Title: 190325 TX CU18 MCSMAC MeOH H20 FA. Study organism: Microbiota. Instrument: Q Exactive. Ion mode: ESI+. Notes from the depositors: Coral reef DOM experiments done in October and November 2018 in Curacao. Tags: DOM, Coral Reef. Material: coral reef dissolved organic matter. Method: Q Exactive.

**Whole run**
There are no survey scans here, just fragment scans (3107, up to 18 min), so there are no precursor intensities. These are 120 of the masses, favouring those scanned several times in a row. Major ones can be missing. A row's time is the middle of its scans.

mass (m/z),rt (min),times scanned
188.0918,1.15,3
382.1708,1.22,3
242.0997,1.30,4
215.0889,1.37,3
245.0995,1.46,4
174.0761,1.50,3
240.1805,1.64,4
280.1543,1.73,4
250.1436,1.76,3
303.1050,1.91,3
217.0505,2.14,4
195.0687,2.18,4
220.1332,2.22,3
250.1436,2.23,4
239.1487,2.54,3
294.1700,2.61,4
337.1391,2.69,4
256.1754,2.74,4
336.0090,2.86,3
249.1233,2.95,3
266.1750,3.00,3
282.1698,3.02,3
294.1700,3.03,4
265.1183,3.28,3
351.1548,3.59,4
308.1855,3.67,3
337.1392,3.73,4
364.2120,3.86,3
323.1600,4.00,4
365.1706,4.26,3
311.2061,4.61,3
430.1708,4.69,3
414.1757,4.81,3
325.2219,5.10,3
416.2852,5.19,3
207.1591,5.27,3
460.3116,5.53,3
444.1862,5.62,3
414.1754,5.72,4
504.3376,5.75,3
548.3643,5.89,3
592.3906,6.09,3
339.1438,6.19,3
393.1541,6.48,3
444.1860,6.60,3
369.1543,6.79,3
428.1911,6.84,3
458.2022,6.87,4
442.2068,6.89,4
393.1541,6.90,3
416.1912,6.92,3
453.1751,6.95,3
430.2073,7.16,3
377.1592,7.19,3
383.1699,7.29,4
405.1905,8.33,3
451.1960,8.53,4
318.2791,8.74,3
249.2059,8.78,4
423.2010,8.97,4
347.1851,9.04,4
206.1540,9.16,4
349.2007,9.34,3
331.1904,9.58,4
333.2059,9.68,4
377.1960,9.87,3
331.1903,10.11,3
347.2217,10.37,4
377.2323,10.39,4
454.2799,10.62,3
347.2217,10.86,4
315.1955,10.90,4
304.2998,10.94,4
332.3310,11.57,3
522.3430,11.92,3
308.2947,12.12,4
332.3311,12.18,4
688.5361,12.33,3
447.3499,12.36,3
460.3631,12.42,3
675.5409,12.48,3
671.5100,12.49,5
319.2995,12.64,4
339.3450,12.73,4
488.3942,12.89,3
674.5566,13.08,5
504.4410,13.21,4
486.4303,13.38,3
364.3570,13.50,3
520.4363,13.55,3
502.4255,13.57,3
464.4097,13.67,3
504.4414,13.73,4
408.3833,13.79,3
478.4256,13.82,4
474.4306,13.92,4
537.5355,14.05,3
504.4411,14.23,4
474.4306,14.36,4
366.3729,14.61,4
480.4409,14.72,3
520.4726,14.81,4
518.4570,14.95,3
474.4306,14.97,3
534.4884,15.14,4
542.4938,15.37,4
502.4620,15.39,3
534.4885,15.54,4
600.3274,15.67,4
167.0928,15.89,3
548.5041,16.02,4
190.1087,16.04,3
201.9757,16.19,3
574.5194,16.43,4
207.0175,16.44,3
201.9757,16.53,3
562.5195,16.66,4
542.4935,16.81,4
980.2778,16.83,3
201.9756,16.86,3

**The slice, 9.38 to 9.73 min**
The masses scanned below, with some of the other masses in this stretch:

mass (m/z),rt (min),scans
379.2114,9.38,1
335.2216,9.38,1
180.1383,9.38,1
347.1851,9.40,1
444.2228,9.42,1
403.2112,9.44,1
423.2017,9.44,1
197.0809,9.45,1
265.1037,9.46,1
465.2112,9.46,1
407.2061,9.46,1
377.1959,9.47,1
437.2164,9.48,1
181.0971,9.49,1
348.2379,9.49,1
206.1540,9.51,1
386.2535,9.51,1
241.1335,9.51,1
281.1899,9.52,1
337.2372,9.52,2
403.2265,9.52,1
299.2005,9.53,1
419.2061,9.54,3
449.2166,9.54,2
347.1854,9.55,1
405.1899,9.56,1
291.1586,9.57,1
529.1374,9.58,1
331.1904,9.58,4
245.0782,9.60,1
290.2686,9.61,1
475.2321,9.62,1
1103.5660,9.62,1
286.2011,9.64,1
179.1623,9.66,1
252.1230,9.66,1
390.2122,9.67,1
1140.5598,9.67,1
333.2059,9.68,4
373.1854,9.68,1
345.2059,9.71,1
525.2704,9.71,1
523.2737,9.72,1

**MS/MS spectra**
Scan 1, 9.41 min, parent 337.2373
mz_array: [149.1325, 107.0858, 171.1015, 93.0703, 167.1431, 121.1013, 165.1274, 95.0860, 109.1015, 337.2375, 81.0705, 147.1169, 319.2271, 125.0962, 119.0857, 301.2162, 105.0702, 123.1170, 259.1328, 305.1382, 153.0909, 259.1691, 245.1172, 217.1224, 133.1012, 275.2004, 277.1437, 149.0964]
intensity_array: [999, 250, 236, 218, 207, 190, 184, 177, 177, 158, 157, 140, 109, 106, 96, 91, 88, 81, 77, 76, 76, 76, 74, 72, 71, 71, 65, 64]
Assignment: The ion is C20H33O4+.
Assigned peaks: 81.0705 C6H9+ | 93.0703 C7H9+ | 95.0860 C7H11+ | 105.0702 C8H9+ | 107.0858 C8H11+ | 109.1015 C8H13+ | 119.0857 C9H11+ | 121.1013 C9H13+ | 123.1170 C9H15+ | 125.0962 C8H13O+ | 133.1012 C10H13+ | 147.1169 C11H15+ | 149.0964 C10H13O+ | 149.1325 C11H17+ | 153.0909 C9H13O2+ | 165.1274 C11H17O+ | 167.1431 C11H19O+ | 171.1015 C9H15O3+ | 259.1691 C17H23O2+ | 275.2004 C18H27O2+ | 301.2162 C20H29O2+ | 319.2271 C20H31O3+ | 337.2375 C20H33O4+ precursor

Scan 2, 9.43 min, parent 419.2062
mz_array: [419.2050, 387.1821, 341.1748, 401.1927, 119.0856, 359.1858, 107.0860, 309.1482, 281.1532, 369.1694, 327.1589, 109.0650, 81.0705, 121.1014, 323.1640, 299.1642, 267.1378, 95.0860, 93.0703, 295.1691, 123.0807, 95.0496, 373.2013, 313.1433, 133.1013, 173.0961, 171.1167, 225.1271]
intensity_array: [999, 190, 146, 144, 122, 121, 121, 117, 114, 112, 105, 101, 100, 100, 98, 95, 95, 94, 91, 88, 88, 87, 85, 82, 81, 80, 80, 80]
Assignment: The ion is C23H31O7+.
Assigned peaks: 81.0705 C6H9+ | 93.0703 C7H9+ | 95.0496 C6H7O+ | 95.0860 C7H11+ | 107.0860 C8H11+ | 109.0650 C7H9O+ | 119.0856 C9H11+ | 121.1014 C9H13+ | 123.0807 C8H11O+ | 133.1013 C10H13+ | 171.1167 C13H15+ | 173.0961 C12H13O+ | 225.1271 C16H17O+ | 267.1378 C18H19O2+ | 295.1691 C20H23O2+ | 299.1642 C19H23O3+ | 313.1433 C19H21O4+ | 323.1640 C21H23O3+ | 327.1589 C20H23O4+ | 341.1748 C21H25O4+ | 359.1858 C21H27O5+ | 369.1694 C22H25O5+ | 373.2013 C22H29O5+ | 387.1821 C22H27O6+ | 419.2050 C23H31O7+ precursor

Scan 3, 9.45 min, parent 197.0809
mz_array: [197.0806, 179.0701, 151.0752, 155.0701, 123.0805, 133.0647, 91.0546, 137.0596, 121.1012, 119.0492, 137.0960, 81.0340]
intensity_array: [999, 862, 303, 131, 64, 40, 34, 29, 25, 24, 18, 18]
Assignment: Neutral formula C10H12O4 ([M+H]+); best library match Xanthoxylin, SMILES COc1cc(O)c(C(C)=O)c(OC)c1. (Organic oxygen compounds / Organooxygen compounds).
Assigned peaks: 81.0340 C5H5O+ | 91.0546 C7H7+ | 119.0492 C8H7O+ | 123.0805 C8H11O+ | 133.0647 C9H9O+ | 137.0596 C8H9O2+ | 151.0752 C9H11O2+ | 155.0701 C8H11O3+ | 179.0701 C10H11O3+ | 197.0806 C10H13O4+ precursor

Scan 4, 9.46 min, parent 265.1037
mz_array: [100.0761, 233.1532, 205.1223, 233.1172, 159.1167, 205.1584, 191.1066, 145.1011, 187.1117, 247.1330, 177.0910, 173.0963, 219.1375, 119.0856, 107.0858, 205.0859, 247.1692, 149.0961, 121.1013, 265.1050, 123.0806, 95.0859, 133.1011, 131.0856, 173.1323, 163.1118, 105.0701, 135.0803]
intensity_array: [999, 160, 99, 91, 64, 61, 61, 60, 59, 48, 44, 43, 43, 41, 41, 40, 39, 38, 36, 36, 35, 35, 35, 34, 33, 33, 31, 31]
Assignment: Small ions: 100.0761 C5H10NO+.

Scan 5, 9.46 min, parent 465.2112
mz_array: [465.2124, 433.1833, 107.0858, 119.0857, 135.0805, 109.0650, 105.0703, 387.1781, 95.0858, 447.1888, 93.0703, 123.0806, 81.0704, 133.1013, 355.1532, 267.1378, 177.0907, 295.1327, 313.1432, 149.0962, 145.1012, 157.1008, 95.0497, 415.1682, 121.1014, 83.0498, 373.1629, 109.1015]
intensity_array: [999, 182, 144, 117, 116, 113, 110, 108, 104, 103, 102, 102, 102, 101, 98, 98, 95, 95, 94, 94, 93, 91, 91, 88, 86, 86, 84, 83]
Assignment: The ion is C24H33O9+.
Assigned peaks: 81.0704 C6H9+ | 83.0498 C5H7O+ | 93.0703 C7H9+ | 95.0497 C6H7O+ | 95.0858 C7H11+ | 105.0703 C8H9+ | 107.0858 C8H11+ | 109.0650 C7H9O+ | 109.1015 C8H13+ | 119.0857 C9H11+ | 121.1014 C9H13+ | 123.0806 C8H11O+ | 133.1013 C10H13+ | 135.0805 C9H11O+ | 145.1012 C11H13+ | 149.0962 C10H13O+ | 157.1008 C12H13+ | 177.0907 C11H13O2+ | 267.1378 C18H19O2+ | 313.1432 C19H21O4+ | 465.2124 C24H33O9+ precursor

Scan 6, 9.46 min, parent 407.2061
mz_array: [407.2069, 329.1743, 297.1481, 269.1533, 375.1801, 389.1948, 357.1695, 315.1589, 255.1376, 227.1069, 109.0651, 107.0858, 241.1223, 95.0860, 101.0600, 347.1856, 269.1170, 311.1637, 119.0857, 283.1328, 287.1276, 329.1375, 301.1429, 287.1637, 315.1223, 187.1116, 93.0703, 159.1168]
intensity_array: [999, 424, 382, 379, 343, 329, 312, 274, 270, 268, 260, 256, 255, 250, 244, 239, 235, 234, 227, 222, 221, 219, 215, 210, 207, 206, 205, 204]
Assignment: Likely formula C22H30O7 ([M+H]+, ion C22H31O7+).
Assigned peaks: 93.0703 C7H9+ | 95.0860 C7H11+ | 101.0600 C5H9O2+ | 107.0858 C8H11+ | 109.0651 C7H9O+ | 119.0857 C9H11+ | 159.1168 C12H15+ | 187.1116 C13H15O+ | 227.1069 C15H15O2+ | 241.1223 C16H17O2+ | 255.1376 C17H19O2+ | 269.1533 C18H21O2+ | 287.1276 C17H19O4+ | 315.1589 C19H23O4+ | 347.1856 C20H27O5+ | 357.1695 C21H25O5+ | 375.1801 C21H27O6+ | 407.2069 C22H31O7+ precursor

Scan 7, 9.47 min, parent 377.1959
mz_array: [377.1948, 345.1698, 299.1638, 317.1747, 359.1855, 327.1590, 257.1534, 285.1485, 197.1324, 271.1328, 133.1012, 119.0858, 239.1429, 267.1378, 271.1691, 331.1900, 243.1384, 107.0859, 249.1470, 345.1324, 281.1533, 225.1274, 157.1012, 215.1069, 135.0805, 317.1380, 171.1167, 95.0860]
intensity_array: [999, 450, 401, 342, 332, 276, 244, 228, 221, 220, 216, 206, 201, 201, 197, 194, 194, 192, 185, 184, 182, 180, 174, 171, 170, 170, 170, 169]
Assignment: Likely formula C21H28O6 ([M+H]+, ion C21H29O6+).
Assigned peaks: 95.0860 C7H11+ | 107.0859 C8H11+ | 119.0858 C9H11+ | 133.1012 C10H13+ | 135.0805 C9H11O+ | 157.1012 C12H13+ | 171.1167 C13H15+ | 197.1324 C15H17+ | 215.1069 C14H15O2+ | 225.1274 C16H17O+ | 239.1429 C17H19O+ | 243.1384 C16H19O2+ | 257.1534 C17H21O2+ | 267.1378 C18H19O2+ | 271.1328 C17H19O3+ | 271.1691 C18H23O2+ | 281.1533 C19H21O2+ | 285.1485 C18H21O3+ | 317.1747 C19H25O4+ | 327.1590 C20H23O4+ | 345.1698 C20H25O5+ | 359.1855 C21H27O5+ | 377.1948 C21H29O6+ precursor

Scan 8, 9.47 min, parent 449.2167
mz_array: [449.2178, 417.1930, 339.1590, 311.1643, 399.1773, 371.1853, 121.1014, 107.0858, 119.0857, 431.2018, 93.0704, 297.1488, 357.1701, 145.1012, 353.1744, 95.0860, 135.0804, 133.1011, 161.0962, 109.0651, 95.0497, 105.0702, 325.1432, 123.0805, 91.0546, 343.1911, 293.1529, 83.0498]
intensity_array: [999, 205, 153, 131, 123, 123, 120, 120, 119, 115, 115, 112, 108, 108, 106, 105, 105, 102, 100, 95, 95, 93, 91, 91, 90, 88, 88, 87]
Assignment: The ion is C24H33O8+.
Assigned peaks: 83.0498 C5H7O+ | 91.0546 C7H7+ | 93.0704 C7H9+ | 95.0497 C6H7O+ | 95.0860 C7H11+ | 105.0702 C8H9+ | 107.0858 C8H11+ | 109.0651 C7H9O+ | 119.0857 C9H11+ | 121.1014 C9H13+ | 123.0805 C8H11O+ | 133.1011 C10H13+ | 135.0804 C9H11O+ | 145.1012 C11H13+ | 161.0962 C11H13O+ | 297.1488 C19H21O3+ | 311.1643 C20H23O3+ | 339.1590 C21H23O4+ | 343.1911 C21H27O4+ | 357.1701 C21H25O5+ | 371.1853 C22H27O5+ | 417.1930 C23H29O7+ | 449.2178 C24H33O8+ precursor

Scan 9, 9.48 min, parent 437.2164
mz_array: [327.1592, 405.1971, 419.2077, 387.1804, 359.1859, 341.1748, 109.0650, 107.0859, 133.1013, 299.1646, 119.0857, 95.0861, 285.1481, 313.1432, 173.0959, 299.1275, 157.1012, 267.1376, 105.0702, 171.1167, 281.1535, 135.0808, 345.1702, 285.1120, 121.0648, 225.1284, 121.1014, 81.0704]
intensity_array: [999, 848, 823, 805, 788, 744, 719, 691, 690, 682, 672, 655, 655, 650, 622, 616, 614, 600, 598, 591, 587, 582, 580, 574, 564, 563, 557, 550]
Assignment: Likely formula C23H32O8 ([M+H]+, ion C23H33O8+).
Assigned peaks: 81.0704 C6H9+ | 95.0861 C7H11+ | 105.0702 C8H9+ | 107.0859 C8H11+ | 109.0650 C7H9O+ | 119.0857 C9H11+ | 121.0648 C8H9O+ | 121.1014 C9H13+ | 133.1013 C10H13+ | 135.0808 C9H11O+ | 157.1012 C12H13+ | 171.1167 C13H15+ | 173.0959 C12H13O+ | 225.1284 C16H17O+ | 299.1646 C19H23O3+ | 327.1592 C20H23O4+ | 341.1748 C21H25O4+ | 345.1702 C20H25O5+ | 359.1859 C21H27O5+ | 387.1804 C22H27O6+ | 419.2077 C23H31O7+

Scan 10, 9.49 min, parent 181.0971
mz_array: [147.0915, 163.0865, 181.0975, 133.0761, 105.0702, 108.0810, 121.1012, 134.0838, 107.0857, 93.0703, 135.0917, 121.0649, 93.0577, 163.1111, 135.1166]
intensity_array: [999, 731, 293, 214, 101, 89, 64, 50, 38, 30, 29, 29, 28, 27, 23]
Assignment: The ion is C9H13N2O2+. Likely class: Benzene and substituted derivatives.
Assigned peaks: 105.0702 C8H9+ | 108.0810 C7H10N+ | 133.0761 C8H9N2+ | 163.0865 C9H11N2O+ | 181.0975 C9H13N2O2+ precursor

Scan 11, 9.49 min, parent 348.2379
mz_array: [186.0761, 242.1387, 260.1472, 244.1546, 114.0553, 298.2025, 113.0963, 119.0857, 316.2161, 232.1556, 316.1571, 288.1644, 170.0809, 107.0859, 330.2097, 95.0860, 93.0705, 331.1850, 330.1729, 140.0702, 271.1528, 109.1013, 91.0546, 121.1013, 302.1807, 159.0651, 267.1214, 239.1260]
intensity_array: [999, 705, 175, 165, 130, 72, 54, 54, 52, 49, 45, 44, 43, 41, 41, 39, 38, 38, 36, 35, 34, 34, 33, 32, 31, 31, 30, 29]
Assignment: Ion formula probably C17H34NO6+.
Assigned peaks: 107.0859 C8H11+ | 113.0963 C7H13O+ | 114.0553 C5H8NO2+ | 119.0857 C9H11+ | 170.0809 C8H12NO3+ | 186.0761 C8H12NO4+ | 232.1556 C11H22NO4+ | 244.1546 C12H22NO4+ | 298.2025 C16H28NO4+

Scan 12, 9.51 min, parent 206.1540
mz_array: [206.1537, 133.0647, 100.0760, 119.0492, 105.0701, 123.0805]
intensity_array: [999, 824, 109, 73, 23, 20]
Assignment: Likely formula C13H19NO ([M+H]+, ion C13H20NO+). Likely class: Benzene and substituted derivatives.
Assigned peaks: 100.0760 C5H10NO+ | 119.0492 C8H7O+ | 133.0647 C9H9O+ | 206.1537 C13H20NO+ precursor

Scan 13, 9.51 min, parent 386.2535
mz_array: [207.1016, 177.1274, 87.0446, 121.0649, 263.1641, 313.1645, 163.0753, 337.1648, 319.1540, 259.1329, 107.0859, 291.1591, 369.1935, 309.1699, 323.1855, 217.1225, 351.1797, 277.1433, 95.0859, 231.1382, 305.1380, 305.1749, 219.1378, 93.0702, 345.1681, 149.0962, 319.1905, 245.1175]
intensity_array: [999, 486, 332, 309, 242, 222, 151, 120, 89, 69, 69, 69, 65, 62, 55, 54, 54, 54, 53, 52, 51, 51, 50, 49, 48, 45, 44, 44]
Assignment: Likely Cc1cc(CCC(=O)OCCOCCOCCO)cc(C(C)(C)C)c1O (C20H32O6, [M+NH4]+). Likely class: Benzene and substituted derivatives.
Structure candidates for C20H32O6 [M+NH4]+, most likely first: Cc1cc(CCC(=O)OCCOCCOCCO)cc(C(C)(C)C)c1O: 0.76 | not listed: 0.24
Assigned peaks: 87.0446 C4H7O2+ | 93.0702 C7H9+ | 95.0859 C7H11+ | 107.0859 C8H11+ | 121.0649 C8H9O+ | 149.0962 C10H13O+ | 163.0753 C10H11O2+ | 177.1274 C12H17O+ from *Cc1cc(C)c(O)c(C(C)(C)C)c1 | 207.1016 C12H15O3+ | 291.1591 C17H23O4+ | 305.1749 C18H25O4+ | 309.1699 C17H25O5+ | 313.1645 C16H25O6+ from *c1cc(CCC(=O)OCCOCCOCCO)cc(C)c1O | 319.1905 C19H27O4+ | 323.1855 C18H27O5+ from *OCCOCCOC(=O)CCc1cc(C)c(O)c(C(C)(C)C)c1

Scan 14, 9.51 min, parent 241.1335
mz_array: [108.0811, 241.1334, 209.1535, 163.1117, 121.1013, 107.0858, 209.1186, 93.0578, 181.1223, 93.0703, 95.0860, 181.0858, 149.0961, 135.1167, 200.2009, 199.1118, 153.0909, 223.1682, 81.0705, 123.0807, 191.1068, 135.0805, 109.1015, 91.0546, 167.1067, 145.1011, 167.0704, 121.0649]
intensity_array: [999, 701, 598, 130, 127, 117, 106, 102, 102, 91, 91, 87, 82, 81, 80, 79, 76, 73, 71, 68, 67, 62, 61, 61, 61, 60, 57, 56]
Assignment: Likely formula C15H16N2O ([M+H]+, ion C15H17N2O+). Likely class: Benzene and substituted derivatives.
Structure candidates for C15H16N2O [M+H]+, most likely first: 1,3-Di-p-tolylurea, Cc1ccc(NC(=O)Nc2ccc(C)cc2)cc1: 0.14 | 1,3-bis(3-methylphenyl)urea, Cc1cccc(NC(=O)Nc2cccc(C)c2)c1: 0.07 | not listed: 0.79
Assigned peaks: 81.0705 C6H9+ | 91.0546 C7H7+ | 93.0578 C6H7N+• | 93.0703 C7H9+ | 95.0860 C7H11+ | 107.0858 C8H11+ | 108.0811 C7H10N+ | 109.1015 C8H13+ | 121.0649 C8H9O+ | 121.1013 C9H13+ | 123.0807 C8H11O+ | 135.0805 C9H11O+ | 145.1011 C11H13+ | 149.0961 C10H13O+ | 163.1117 C11H15O+ | 199.1118 C14H15O+ | 241.1334 C15H17N2O+ precursor

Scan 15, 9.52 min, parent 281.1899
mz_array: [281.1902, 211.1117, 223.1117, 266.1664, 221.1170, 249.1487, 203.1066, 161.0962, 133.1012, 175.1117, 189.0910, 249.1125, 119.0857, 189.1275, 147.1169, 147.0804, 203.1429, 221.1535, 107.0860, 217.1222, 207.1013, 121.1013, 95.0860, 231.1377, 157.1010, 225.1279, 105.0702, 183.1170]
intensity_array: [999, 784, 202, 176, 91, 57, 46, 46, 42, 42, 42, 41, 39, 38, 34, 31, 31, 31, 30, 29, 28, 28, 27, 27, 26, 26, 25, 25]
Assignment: The ion is C20H25O+.
Assigned peaks: 119.0857 C9H11+ | 133.1012 C10H13+ | 147.1169 C11H15+ | 161.0962 C11H13O+ | 175.1117 C12H15O+ | 189.1275 C13H17O+ | 211.1117 C15H15O+ | 223.1117 C16H15O+ | 266.1664 C19H22O+• | 281.1902 C20H25O+ precursor

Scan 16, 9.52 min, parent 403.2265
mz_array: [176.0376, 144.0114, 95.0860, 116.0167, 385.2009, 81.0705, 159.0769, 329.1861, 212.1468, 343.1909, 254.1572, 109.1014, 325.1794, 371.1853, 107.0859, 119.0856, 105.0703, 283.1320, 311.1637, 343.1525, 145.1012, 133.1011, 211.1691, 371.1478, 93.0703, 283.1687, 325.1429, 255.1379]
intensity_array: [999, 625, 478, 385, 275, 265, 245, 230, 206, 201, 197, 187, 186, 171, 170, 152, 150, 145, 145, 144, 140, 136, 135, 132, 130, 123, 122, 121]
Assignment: Ion formula probably C19H35N2O5S+.
Assigned peaks: 81.0705 C6H9+ | 93.0703 C7H9+ | 95.0860 C7H11+ | 105.0703 C8H9+ | 107.0859 C8H11+ | 109.1014 C8H13+ | 116.0167 C4H6NOS+ | 119.0856 C9H11+ | 133.1011 C10H13+ | 144.0114 C5H6NO2S+ | 145.1012 C11H13+ | 159.0769 C6H11N2O3+ | 176.0376 C6H10NO3S+ | 211.1691 C13H23O2+ | 212.1468 C12H22NS+ | 254.1572 C14H24NOS+ | 283.1320 C10H23N2O5S+ | 283.1687 C11H27N2O4S+ | 311.1637 C12H27N2O5S+ | 325.1794 C13H29N2O5S+

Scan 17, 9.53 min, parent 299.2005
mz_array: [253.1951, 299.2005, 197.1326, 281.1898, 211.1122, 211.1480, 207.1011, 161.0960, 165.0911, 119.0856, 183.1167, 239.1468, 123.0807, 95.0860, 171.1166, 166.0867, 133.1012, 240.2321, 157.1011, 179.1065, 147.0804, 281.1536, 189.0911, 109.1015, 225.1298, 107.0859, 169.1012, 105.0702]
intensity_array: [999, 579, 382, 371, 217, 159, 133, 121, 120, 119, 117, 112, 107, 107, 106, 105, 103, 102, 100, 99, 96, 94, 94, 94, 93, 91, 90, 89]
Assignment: The ion is C20H27O2+.
Assigned peaks: 95.0860 C7H11+ | 105.0702 C8H9+ | 107.0859 C8H11+ | 109.1015 C8H13+ | 119.0856 C9H11+ | 123.0807 C8H11O+ | 133.1012 C10H13+ | 147.0804 C10H11O+ | 157.1011 C12H13+ | 161.0960 C11H13O+ | 165.0911 C10H13O2+ | 169.1012 C13H13+ | 171.1166 C13H15+ | 179.1065 C11H15O2+ | 183.1167 C14H15+ | 189.0911 C12H13O2+ | 197.1326 C15H17+ | 211.1122 C15H15O+ | 211.1480 C16H19+ | 253.1951 C19H25+ | 281.1898 C20H25O+ | 299.2005 C20H27O2+ precursor

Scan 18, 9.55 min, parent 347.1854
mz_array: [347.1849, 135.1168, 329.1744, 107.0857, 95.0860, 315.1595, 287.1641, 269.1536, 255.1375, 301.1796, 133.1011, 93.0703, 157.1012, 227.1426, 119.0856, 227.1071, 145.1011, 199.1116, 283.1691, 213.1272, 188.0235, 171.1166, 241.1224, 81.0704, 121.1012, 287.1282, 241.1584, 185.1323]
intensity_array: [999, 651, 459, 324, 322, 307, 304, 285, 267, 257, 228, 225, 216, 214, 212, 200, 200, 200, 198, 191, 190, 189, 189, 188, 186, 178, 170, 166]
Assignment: The ion is C20H27O5+.
Assigned peaks: 81.0704 C6H9+ | 93.0703 C7H9+ | 95.0860 C7H11+ | 107.0857 C8H11+ | 119.0856 C9H11+ | 121.1012 C9H13+ | 133.1011 C10H13+ | 135.1168 C10H15+ | 145.1011 C11H13+ | 157.1012 C12H13+ | 171.1166 C13H15+ | 185.1323 C14H17+ | 199.1116 C14H15O+ | 213.1272 C15H17O+ | 227.1071 C15H15O2+ | 227.1426 C16H19O+ | 241.1224 C16H17O2+ | 241.1584 C17H21O+ | 269.1536 C18H21O2+ | 283.1691 C19H23O2+ | 287.1282 C17H19O4+ | 287.1641 C18H23O3+ | 301.1796 C19H25O3+ | 315.1595 C19H23O4+ | 347.1849 C20H27O5+ precursor

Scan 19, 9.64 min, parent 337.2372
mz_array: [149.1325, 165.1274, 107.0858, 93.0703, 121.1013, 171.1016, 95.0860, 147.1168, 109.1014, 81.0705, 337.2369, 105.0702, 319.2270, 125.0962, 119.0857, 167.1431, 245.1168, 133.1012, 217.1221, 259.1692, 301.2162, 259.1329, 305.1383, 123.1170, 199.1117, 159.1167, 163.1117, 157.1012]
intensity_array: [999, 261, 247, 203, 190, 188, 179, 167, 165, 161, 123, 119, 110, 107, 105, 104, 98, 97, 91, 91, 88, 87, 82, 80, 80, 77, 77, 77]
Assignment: The ion is C20H33O4+.
Assigned peaks: 81.0705 C6H9+ | 93.0703 C7H9+ | 95.0860 C7H11+ | 105.0702 C8H9+ | 107.0858 C8H11+ | 109.1014 C8H13+ | 119.0857 C9H11+ | 121.1013 C9H13+ | 123.1170 C9H15+ | 125.0962 C8H13O+ | 133.1012 C10H13+ | 147.1168 C11H15+ | 149.1325 C11H17+ | 157.1012 C12H13+ | 159.1167 C12H15+ | 163.1117 C11H15O+ | 165.1274 C11H17O+ | 167.1431 C11H19O+ | 171.1016 C9H15O3+ | 259.1692 C17H23O2+ | 301.2162 C20H29O2+ | 319.2270 C20H31O3+ | 337.2369 C20H33O4+ precursor

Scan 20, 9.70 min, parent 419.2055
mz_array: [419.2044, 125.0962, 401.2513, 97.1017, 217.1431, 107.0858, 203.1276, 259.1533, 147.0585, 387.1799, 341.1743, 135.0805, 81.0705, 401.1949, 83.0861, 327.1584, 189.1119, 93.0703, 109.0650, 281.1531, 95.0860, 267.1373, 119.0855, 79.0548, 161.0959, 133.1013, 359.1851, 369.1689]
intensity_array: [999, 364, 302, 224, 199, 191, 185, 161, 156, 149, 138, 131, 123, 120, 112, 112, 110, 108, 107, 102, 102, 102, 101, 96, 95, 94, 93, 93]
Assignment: This mass peaks at the same time as that of scan 9, and the two masses fit one molecule, C23H32O8, as [M+H]+ there and [M+H-H2O]+ here. Going by this scan only: Precursor loses H2O to 401.1949, CH4O to 387.1799, C2H4O2 to 359.1851. Small ions: 135.0805 C9H11O+, 133.1013 C10H13+, 125.0962 C8H13O+, 119.0855 C9H11+, 109.0650 C7H9O+, 107.0858 C8H11+, 97.1017 C7H13+, 95.0860 C7H11+, 93.0703 C7H9+, 83.0861 C6H11+, 81.0705 C6H9+, 79.0548 C6H7+.

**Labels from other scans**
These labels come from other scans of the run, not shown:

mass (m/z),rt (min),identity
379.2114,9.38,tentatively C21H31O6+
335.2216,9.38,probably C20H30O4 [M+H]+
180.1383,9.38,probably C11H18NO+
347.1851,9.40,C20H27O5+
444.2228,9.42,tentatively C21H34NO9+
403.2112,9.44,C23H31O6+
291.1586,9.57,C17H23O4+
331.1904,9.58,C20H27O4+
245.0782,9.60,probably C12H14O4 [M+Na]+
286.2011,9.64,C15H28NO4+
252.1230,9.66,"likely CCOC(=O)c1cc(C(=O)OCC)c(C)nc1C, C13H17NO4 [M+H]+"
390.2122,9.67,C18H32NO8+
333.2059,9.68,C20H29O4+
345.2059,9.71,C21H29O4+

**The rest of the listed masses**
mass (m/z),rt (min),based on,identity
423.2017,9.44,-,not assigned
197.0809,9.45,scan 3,"putatively Xanthoxylin, C10H12O4 [M+H]+"
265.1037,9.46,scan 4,not assigned
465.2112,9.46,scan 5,C24H33O9+
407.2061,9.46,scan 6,probably C22H30O7 [M+H]+
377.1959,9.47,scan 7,probably C21H28O6 [M+H]+
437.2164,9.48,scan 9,probably C23H32O8 [M+H]+
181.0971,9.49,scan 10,C9H13N2O2+
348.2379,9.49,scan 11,tentatively C17H34NO6+
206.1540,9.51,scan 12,probably C13H19NO [M+H]+
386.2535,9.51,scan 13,"likely Cc1cc(CCC(=O)OCCOCCOCCO)cc(C(C)(C)C)c1O, C20H32O6 [M+NH4]+, usually a lab contaminant"
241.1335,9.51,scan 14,probably C15H16N2O [M+H]+
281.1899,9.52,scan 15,C20H25O+
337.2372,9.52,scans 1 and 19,C20H33O4+
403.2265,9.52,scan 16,tentatively C19H35N2O5S+
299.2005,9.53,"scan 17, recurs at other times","C20H27O2+ (perhaps background, or a peak's tail)"
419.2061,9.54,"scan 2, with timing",probably [M+H-H2O]+ of the molecule that gives 437.2164 (C23H32O8)
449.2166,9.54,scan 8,C24H33O8+
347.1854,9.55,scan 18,C20H27O5+
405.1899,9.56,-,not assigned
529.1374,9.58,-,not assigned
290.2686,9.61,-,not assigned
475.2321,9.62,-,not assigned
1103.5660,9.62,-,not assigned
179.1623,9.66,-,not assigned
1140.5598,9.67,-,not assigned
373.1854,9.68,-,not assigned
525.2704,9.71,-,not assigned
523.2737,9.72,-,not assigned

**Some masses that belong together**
- At 9.48 min, 2 masses probably come from one molecule, C23H32O8: 437.2164 [M+H]+ and 419.2061 [M+H-H2O]+.